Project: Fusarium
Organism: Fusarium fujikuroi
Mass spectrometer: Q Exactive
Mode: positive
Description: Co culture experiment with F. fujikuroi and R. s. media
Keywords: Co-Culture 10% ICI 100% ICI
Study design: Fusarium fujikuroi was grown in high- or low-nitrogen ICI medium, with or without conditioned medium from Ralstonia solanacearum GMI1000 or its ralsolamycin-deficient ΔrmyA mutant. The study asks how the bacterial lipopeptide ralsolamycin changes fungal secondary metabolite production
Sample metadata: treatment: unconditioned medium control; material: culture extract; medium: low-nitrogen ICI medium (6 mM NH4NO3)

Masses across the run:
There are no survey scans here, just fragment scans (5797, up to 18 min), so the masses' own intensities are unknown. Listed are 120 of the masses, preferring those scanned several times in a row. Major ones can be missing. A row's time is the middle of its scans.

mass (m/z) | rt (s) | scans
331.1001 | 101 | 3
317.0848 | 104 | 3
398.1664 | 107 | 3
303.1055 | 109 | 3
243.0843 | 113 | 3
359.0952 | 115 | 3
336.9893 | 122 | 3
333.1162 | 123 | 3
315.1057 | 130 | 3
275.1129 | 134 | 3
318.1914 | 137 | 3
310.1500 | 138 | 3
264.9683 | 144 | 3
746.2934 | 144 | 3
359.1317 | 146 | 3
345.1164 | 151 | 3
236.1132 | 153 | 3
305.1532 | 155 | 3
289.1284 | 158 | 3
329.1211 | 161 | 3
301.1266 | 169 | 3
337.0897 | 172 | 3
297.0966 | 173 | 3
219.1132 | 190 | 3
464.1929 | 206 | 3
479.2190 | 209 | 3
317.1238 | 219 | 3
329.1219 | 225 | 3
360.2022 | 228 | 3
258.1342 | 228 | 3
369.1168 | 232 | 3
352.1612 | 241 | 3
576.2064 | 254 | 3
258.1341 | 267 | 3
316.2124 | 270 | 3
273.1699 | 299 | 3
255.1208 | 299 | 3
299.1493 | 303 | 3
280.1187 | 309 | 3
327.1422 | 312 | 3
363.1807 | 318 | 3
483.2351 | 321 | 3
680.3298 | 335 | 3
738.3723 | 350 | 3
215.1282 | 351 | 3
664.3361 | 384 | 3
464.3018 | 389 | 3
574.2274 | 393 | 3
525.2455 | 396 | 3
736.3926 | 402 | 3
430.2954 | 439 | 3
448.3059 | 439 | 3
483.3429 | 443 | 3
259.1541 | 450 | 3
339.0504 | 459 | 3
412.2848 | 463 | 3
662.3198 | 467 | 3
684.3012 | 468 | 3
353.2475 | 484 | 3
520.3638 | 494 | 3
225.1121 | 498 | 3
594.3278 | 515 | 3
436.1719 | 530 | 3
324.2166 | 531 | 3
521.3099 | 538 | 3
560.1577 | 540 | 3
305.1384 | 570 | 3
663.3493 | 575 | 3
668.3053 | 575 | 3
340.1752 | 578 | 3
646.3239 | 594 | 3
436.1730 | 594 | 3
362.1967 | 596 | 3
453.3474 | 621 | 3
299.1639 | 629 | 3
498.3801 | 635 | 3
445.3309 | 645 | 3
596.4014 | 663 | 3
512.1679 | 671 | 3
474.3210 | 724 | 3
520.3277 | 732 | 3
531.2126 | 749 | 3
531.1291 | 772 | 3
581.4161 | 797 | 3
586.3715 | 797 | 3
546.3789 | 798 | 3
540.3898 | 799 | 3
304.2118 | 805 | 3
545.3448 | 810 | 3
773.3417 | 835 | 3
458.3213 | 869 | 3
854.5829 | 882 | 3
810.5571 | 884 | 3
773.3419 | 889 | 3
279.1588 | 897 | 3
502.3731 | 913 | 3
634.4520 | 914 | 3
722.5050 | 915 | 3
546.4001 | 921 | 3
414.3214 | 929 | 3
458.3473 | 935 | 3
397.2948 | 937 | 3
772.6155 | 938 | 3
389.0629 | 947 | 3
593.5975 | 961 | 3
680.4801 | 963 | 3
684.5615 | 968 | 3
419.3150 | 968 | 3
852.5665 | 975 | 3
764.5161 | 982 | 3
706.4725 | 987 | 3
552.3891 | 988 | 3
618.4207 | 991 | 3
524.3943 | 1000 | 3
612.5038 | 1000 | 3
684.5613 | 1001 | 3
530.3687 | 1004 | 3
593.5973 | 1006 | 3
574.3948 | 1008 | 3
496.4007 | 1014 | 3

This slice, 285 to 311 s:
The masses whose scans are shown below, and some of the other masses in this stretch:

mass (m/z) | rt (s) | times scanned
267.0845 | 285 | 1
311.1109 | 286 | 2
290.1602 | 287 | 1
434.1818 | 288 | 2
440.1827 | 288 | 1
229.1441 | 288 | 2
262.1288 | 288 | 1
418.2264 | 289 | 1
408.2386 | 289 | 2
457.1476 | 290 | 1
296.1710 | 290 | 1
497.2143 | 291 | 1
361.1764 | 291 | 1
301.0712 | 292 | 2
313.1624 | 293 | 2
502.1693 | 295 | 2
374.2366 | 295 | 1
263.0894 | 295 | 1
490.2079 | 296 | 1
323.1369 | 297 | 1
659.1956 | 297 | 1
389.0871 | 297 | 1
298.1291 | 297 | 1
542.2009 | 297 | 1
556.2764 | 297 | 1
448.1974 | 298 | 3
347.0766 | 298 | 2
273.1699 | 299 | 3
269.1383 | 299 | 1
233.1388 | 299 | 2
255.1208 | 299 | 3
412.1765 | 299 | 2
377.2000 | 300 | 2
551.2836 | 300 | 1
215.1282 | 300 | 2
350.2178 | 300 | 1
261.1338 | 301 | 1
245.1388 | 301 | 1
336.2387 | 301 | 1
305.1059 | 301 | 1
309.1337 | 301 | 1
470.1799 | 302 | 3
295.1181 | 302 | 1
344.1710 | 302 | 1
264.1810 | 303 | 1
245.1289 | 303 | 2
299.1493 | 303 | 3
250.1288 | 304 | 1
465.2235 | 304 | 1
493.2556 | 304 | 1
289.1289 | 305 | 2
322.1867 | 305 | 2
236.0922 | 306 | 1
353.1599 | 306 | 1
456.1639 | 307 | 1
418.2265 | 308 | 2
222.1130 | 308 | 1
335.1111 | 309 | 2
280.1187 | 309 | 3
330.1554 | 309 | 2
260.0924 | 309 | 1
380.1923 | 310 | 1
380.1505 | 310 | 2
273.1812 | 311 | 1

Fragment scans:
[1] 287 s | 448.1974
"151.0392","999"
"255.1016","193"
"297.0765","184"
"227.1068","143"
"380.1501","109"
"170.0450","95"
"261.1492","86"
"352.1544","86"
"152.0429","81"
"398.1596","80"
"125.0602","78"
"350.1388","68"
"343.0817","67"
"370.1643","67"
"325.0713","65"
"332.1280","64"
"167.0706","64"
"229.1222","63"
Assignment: Ion C23H30NO8+, likely [M+H]+ of C23H29NO8; structure open. This scan alone may not settle the call. (p = 0.83).
Fragment ions:
- 398.1596: C22H24NO6+
- 380.1501: C22H22NO5+
- 370.1643: C21H24NO5+ loss of C2H6O3
- 352.1544: C21H22NO4+
- 350.1388: C21H20NO4+
- 332.1280: C21H18NO3+
- 261.1492: C16H21O3+ loss of C7H9NO5
- 255.1016: C16H15O3+ loss of C7H15NO5
- 229.1222: C15H17O2+
- 227.1068: C15H15O2+
- 170.0450: C7H8NO4+
- 167.0706: C9H11O3+
- 151.0392: C8H7O3+
- 125.0602: C7H9O2+

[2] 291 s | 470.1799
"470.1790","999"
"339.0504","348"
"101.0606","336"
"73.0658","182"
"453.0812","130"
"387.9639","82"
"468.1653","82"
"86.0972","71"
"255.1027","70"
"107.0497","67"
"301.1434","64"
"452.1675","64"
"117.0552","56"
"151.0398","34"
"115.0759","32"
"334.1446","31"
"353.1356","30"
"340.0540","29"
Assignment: Formula candidates: C25H28NO8+ 0.82; C23H29NNaO8+ 0.11. The first would be C25H27NO8 as [M+H]+. Assuming C25H28NO8+: fragment formulas: 339.0504 C18H11O7+, 334.1446 C21H20NO3+, 301.1434 C18H21O4+, 255.1027 C16H15O3+, 151.0398 C8H7O3+, 117.0552 C5H9O3+, 115.0759 C6H11O2+, 107.0497 C7H7O+, 101.0606 C5H9O2+, 86.0972 C5H12N+, 73.0658 C4H9O+.

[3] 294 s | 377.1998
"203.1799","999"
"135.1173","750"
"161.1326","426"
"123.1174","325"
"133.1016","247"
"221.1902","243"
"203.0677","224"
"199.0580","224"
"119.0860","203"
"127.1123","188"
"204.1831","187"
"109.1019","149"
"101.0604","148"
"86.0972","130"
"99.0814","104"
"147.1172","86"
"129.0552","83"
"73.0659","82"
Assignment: Fragments with one fitting formula: 161.1326 C12H17+, 147.1172 C11H15+, 135.1173 C10H15+, 133.1016 C10H13+, 123.1174 C9H15+, 119.0860 C9H11+, 109.1019 C8H13+, 101.0604 C5H9O2+, 99.0814 C6H11O+, 86.0972 C5H12N+, 73.0659 C4H9O+.

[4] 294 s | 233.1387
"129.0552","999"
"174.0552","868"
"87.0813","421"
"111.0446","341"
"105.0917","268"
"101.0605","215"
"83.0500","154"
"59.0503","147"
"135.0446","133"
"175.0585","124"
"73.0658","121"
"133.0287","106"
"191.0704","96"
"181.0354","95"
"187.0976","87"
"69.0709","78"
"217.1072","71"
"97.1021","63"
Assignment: Tentative composition C11H21O5+. (p = 0.65).
Fragment ions:
- 217.1072: C10H17O5+ loss of CH4
- 187.0976: C9H15O4+ loss of C2H6O
- 135.0446: C8H7O2+
- 129.0552: C6H9O3+ loss of C5H12O2
- 111.0446: C6H7O2+
- 105.0917: C5H13O2+ loss of C6H8O3
- 101.0605: C5H9O2+ loss of C6H12O3
- 97.1021: C7H13+ loss of C4H8O5
- 87.0813: C5H11O+ loss of C6H10O4
- 83.0500: C5H7O+ loss of C6H14O4
- 73.0658: C4H9O+ loss of C7H12O4
- 69.0709: C5H9+ loss of C6H12O5
- 59.0503: C3H7O+ loss of C8H14O4

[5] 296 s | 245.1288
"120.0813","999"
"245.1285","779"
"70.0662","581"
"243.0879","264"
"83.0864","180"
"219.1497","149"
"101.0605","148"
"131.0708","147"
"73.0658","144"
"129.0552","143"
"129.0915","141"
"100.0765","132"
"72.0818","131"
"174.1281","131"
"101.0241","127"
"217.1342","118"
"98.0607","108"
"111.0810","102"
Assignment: Likely cyclo(L-Phe-D-Pro), O=C1NC(Cc2ccccc2)C(=O)N2CCCC12 or a close isomer (C14H16N2O2, [M+H]+). (p = 0.75). Class: Carboxylic acids and derivatives.
Fragment ions:
- 245.1285: C14H17N2O2+ precursor
- 217.1342: C13H17N2O+ loss of CO
- 174.1281: C12H16N+ loss of C2HNO2
- 129.0915: C7H13O2+ loss of C7H4N2
- 120.0813: C8H10N+ loss of C6H7NO2
- 111.0810: C7H11O+ loss of C7H6N2O
- 101.0605: C5H9O2+ loss of C9H8N2
- 100.0765: C5H10NO+ loss of C9H7NO
- 98.0607: C5H8NO+ loss of C9H9NO
- 83.0864: C6H11+ loss of C8H6N2O2
- 73.0658: C4H9O+ loss of C10H8N2O
- 72.0818: C4H10N+ loss of C10H7NO2
- 70.0662: C4H8N+ loss of C10H9NO2

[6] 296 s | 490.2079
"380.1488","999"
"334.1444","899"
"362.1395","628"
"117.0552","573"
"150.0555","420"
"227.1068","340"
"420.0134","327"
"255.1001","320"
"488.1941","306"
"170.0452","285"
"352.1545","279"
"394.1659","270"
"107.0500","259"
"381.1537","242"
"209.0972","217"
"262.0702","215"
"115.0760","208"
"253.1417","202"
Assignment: Fragments with one fitting formula: 117.0552 C5H9O3+, 115.0760 C6H11O2+, 107.0500 C7H7O+.

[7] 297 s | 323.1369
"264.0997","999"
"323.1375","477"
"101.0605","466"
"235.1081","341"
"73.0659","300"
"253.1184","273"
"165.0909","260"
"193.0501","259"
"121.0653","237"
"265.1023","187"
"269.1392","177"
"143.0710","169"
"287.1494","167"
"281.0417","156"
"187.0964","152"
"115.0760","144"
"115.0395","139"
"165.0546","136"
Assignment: Fragments with one fitting formula: 143.0710 C7H11O3+, 115.0760 C6H11O2+, 115.0395 C5H7O3+, 101.0605 C5H9O2+, 73.0659 C4H9O+.

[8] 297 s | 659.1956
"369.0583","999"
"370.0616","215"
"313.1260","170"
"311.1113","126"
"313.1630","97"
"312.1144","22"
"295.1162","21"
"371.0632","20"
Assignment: Ion C30H36NaO15+, likely [M+Na]+ of C30H36O15; structure open. (p = 0.97). Class: Flavonoids.
Fragment ions:
- 369.0583: C17H14NaO8+
- 313.1630: C14H26NaO6+
- 313.1260: C13H22NaO7+
- 311.1113: C13H20NaO7+

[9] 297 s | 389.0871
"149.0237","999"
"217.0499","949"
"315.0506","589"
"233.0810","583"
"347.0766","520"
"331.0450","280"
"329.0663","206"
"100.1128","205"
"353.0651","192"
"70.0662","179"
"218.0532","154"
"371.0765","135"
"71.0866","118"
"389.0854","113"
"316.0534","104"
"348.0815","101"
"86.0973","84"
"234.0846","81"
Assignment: Neutral losses: H2O to 371.0765, C2H2O to 347.0766, C2H4O2 to 329.0663. Fragments with one fitting formula: 100.1128 C6H14N+, 86.0973 C5H12N+, 71.0866 C5H11+, 70.0662 C4H8N+.

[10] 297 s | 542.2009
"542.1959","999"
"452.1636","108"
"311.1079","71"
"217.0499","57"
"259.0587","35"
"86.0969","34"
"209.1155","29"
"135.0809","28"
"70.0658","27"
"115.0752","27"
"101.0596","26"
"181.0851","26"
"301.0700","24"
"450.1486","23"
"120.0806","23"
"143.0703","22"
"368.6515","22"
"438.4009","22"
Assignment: Fragments with one fitting formula: 120.0806 C8H10N+, 86.0969 C5H12N+, 70.0658 C4H8N+.

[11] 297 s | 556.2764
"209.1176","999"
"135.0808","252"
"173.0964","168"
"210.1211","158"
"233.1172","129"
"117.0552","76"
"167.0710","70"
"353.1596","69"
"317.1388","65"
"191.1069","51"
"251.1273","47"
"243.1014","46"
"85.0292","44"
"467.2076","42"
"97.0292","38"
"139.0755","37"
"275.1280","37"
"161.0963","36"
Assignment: Fragments with one fitting formula: 117.0552 C5H9O3+. Formula candidates: C27H42NO11+ 0.40.

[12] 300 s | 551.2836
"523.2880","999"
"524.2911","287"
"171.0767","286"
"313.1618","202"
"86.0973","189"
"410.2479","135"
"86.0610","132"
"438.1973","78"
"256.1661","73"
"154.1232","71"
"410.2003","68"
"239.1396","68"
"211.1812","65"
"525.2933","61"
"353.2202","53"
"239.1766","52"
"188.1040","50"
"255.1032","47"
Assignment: Fragments with one fitting formula: 171.0767 C7H11N2O3+, 86.0973 C5H12N+, 86.0610 C4H8NO+.

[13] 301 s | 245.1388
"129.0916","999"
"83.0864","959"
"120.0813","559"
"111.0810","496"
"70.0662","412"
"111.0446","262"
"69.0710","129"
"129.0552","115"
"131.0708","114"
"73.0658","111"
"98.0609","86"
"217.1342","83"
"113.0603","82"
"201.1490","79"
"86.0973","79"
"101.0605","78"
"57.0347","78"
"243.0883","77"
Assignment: Neutral losses: C6H10O5 to 83.0864. Fragments with one fitting formula: 129.0916 C7H13O2+, 120.0813 C8H10N+, 113.0603 C6H9O2+, 111.0810 C7H11O+, 111.0446 C6H7O2+, 101.0605 C5H9O2+, 98.0609 C5H8NO+, 86.0973 C5H12N+, 83.0864 C6H11+, 73.0658 C4H9O+, 70.0662 C4H8N+, 69.0710 C5H9+, 57.0347 C3H5O+.

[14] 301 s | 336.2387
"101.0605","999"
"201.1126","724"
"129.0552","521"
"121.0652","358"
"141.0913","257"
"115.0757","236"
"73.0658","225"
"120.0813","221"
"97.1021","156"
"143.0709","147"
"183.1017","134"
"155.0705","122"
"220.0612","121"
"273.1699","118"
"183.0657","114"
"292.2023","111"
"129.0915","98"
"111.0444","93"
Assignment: Fragments with one fitting formula: 120.0813 C8H10N+, 101.0605 C5H9O2+, 97.1021 C7H13+, 73.0658 C4H9O+. Formula candidates: C16H34NO6+ 0.29.

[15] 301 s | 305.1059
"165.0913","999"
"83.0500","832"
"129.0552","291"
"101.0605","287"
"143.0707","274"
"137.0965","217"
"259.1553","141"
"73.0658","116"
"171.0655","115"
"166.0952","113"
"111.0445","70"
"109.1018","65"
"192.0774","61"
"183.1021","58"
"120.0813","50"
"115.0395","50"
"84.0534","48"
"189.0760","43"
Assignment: Fragments with one fitting formula: 120.0813 C8H10N+, 109.1018 C8H13+, 101.0605 C5H9O2+, 83.0500 C5H7O+, 73.0658 C4H9O+. Formula candidates: C13H21O6S+ 0.08.

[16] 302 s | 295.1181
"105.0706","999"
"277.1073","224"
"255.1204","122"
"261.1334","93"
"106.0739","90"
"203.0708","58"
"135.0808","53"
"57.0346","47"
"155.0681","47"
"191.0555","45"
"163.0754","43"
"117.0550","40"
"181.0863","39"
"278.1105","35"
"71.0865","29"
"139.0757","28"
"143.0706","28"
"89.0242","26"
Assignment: Tentative composition C15H19O6+. Another ion of the same compound would help confirm this. (p = 0.52).
Fragment ions:
- 277.1073: C15H17O5+ loss of H2O
- 203.0708: C12H11O3+ loss of C3H8O3
- 191.0555: C7H11O6+ loss of C8H8
- 163.0754: C10H11O2+ loss of C5H8O4
- 135.0808: C9H11O+ loss of C6H8O5
- 105.0706: C8H9+ loss of C7H10O6
- 57.0346: C3H5O+

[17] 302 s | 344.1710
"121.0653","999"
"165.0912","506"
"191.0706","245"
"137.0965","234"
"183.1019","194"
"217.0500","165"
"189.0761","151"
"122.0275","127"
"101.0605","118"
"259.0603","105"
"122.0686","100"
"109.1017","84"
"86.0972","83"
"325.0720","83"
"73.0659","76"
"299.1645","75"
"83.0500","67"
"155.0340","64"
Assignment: Fragments with one fitting formula: 109.1017 C8H13+, 101.0605 C5H9O2+, 86.0972 C5H12N+, 83.0500 C5H7O+, 73.0659 C4H9O+.

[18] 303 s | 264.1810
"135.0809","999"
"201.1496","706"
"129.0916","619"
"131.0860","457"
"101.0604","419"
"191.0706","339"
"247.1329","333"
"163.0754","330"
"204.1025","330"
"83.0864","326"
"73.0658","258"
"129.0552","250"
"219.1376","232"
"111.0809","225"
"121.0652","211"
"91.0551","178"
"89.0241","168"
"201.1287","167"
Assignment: Fragments with one fitting formula: 129.0916 C7H13O2+, 101.0604 C5H9O2+, 89.0241 C3H5O3+, 83.0864 C6H11+, 73.0658 C4H9O+. Formula candidates: C12H26NO5+ 0.26.

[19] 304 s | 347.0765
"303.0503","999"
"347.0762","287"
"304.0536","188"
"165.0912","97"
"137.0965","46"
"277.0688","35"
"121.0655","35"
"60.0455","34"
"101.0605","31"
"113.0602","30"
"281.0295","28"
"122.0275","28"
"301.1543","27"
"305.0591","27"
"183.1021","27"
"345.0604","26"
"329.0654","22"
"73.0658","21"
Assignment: Tentative composition C17H15O8+. This scan alone may not settle the call. (p = 0.70).
Fragment ions:
- 347.0762: C17H15O8+ precursor
- 303.0503: C15H11O7+ loss of C2H4O

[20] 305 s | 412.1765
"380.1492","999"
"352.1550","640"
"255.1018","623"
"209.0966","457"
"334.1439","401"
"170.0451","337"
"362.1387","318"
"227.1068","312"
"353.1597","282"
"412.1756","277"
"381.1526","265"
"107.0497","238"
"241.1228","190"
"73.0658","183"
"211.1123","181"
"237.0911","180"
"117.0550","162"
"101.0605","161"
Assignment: Reads as metal adduct ion. (p = 0.51)

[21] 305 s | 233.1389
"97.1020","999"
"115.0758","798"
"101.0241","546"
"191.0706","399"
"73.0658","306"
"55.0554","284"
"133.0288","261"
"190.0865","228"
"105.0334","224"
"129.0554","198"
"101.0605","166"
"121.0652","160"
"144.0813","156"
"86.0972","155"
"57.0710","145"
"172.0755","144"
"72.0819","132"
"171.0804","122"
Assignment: Fragments with one fitting formula: 144.0813 C10H10N+, 129.0554 C6H9O3+, 101.0605 C5H9O2+, 101.0241 C4H5O3+, 97.1020 C7H13+, 86.0972 C5H12N+, 73.0658 C4H9O+, 72.0819 C4H10N+, 57.0710 C4H9+, 55.0554 C4H7+.

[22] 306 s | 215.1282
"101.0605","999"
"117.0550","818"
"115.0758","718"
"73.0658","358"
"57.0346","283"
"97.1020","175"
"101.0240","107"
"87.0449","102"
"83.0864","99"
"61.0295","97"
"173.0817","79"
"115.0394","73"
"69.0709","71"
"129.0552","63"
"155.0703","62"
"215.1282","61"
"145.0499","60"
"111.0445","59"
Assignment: Tentative composition C11H19O4+. (p = 0.53).
Fragment ions:
- 215.1282: C11H19O4+ precursor
- 173.0817: C8H13O4+ loss of C3H6
- 155.0703: C8H11O3+ loss of C3H8O
- 145.0499: C6H9O4+ loss of C5H10
- 129.0552: C6H9O3+ loss of C5H10O
- 117.0550: C5H9O3+ loss of C6H10O
- 115.0758: C6H11O2+ loss of C5H8O2
- 115.0394: C5H7O3+ loss of C6H12O
- 111.0445: C6H7O2+ loss of C5H12O2
- 101.0605: C5H9O2+ loss of C6H10O2
- 101.0240: C4H5O3+ loss of C7H14O
- 97.1020: C7H13+ loss of C4H6O4
- 87.0449: C4H7O2+ loss of C7H12O2
- 83.0864: C6H11+ loss of C5H8O4
- 73.0658: C4H9O+ loss of C7H10O3
- 69.0709: C5H9+ loss of C6H10O4
- 61.0295: C2H5O2+ loss of C9H14O2
- 57.0346: C3H5O+ loss of C8H14O3

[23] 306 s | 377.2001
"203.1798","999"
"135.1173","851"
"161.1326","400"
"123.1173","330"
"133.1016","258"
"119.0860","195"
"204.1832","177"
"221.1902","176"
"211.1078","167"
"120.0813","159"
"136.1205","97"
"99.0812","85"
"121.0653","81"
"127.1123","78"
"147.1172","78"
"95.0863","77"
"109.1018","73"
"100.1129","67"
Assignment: Fragments with one fitting formula: 161.1326 C12H17+, 147.1172 C11H15+, 135.1173 C10H15+, 133.1016 C10H13+, 123.1173 C9H15+, 120.0813 C8H10N+, 119.0860 C9H11+, 109.1018 C8H13+, 100.1129 C6H14N+, 99.0812 C6H11O+, 95.0863 C7H11+.

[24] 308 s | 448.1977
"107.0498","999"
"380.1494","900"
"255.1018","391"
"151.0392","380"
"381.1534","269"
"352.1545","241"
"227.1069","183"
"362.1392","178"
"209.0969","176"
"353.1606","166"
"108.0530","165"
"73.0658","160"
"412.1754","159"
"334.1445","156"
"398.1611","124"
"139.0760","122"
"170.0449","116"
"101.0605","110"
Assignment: Fragments with one fitting formula: 107.0498 C7H7O+, 101.0605 C5H9O2+, 73.0658 C4H9O+. Formula candidates: C23H30NO8+ 0.50.

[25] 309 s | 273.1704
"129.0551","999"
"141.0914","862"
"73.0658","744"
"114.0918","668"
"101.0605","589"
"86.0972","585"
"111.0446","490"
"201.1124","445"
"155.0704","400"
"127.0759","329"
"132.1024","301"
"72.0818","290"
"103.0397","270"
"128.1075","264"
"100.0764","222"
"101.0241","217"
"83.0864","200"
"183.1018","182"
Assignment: Fragments with one fitting formula: 103.0397 C4H7O3+, 101.0605 C5H9O2+, 101.0241 C4H5O3+, 100.0764 C5H10NO+, 86.0972 C5H12N+, 83.0864 C6H11+, 73.0658 C4H9O+, 72.0818 C4H10N+.

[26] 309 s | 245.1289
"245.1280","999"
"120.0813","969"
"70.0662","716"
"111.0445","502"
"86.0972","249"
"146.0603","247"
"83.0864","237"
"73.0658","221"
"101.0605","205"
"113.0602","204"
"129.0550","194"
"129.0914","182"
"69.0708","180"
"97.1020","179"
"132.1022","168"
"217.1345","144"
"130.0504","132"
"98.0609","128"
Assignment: Tentative composition C14H17N2O2+. (p = 0.87).
Candidates, with the chance of each:
- cyclo(L-Phe-D-Pro), O=C1NC(Cc2ccccc2)C(=O)N2CCCC12 as [M+H]+: 0.21
- Prolylyphenylalanine, O=C(O)C(Cc1ccccc1)NC(=O)C1CCCN1 as [M+H-H2O]+: 0.05
- other: 0.74
Fragment ions:
- 217.1345: C13H17N2O+ loss of CO
- 146.0603: C9H8NO+ loss of C5H9NO
- 129.0914: C7H13O2+ loss of C7H4N2
- 120.0813: C8H10N+ loss of C6H7NO2
- 113.0602: C6H9O2+ loss of C8H8N2
- 111.0445: C6H7O2+ loss of C8H10N2
- 101.0605: C5H9O2+ loss of C9H8N2
- 98.0609: C5H8NO+ loss of C9H9NO
- 97.1020: C7H13+ loss of C7H4N2O2
- 86.0972: C5H12N+ loss of C9H5NO2
- 83.0864: C6H11+ loss of C8H6N2O2
- 73.0658: C4H9O+ loss of C10H8N2O
- 70.0662: C4H8N+ loss of C10H9NO2
- 69.0708: C5H9+ loss of C9H8N2O2

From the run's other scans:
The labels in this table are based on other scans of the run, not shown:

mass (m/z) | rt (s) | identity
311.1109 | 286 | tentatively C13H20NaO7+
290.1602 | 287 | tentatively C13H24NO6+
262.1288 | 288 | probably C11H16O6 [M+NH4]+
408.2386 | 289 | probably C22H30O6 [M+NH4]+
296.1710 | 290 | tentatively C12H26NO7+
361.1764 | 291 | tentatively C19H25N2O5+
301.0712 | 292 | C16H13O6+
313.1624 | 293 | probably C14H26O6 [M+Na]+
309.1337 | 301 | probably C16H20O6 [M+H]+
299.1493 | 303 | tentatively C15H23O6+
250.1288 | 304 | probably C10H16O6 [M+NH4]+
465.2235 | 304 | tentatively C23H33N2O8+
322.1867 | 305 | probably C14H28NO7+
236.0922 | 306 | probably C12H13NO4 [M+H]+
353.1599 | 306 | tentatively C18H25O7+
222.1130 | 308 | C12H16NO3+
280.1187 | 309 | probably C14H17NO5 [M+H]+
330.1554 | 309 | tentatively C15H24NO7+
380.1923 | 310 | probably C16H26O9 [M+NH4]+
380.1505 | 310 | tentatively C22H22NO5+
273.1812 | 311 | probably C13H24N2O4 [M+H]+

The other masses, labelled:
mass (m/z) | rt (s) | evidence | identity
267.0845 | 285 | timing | probably [M+Na]+ of the molecule that gives 262.1288 (C11H16O6)
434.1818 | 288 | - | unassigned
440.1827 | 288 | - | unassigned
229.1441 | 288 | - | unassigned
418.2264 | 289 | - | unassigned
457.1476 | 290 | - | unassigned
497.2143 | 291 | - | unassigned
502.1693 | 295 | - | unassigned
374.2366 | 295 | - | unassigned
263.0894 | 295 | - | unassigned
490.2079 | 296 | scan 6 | unassigned
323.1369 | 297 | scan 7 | unassigned
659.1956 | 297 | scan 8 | probably C30H36O15 [M+Na]+
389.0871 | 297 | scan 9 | unassigned
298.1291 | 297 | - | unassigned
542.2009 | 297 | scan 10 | unassigned
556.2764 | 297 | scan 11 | unassigned
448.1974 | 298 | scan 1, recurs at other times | probably C23H29NO8 [M+H]+ (perhaps background, or a peak's tail)
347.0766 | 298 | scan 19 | tentatively C17H15O8+
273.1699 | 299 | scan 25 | unassigned
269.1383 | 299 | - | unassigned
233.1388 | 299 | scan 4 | tentatively C11H21O5+
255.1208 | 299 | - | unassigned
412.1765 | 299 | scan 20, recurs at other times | probably a metal adduct ion (perhaps background, or a peak's tail)
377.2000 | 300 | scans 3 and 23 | unassigned
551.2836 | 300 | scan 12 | unassigned
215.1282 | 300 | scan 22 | tentatively C11H19O4+
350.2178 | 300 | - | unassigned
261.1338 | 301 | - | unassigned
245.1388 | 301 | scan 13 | unassigned
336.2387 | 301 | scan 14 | unassigned
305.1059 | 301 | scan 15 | unassigned
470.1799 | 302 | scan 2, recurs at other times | unassigned (perhaps background, or a peak's tail)
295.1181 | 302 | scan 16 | tentatively C15H19O6+
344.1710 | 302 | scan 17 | unassigned
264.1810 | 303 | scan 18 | unassigned
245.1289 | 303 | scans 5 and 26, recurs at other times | likely cyclo(L-Phe-D-Pro) or an isomer, C14H16N2O2 [M+H]+ (perhaps background, or a peak's tail)
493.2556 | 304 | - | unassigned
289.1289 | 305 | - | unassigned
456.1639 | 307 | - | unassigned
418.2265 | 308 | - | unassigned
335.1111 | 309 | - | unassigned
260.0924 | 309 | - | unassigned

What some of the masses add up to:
- At 288 s, 2 masses probably come from one molecule, C11H16O6: 262.1288 [M+NH4]+ and 267.0845 [M+Na]+.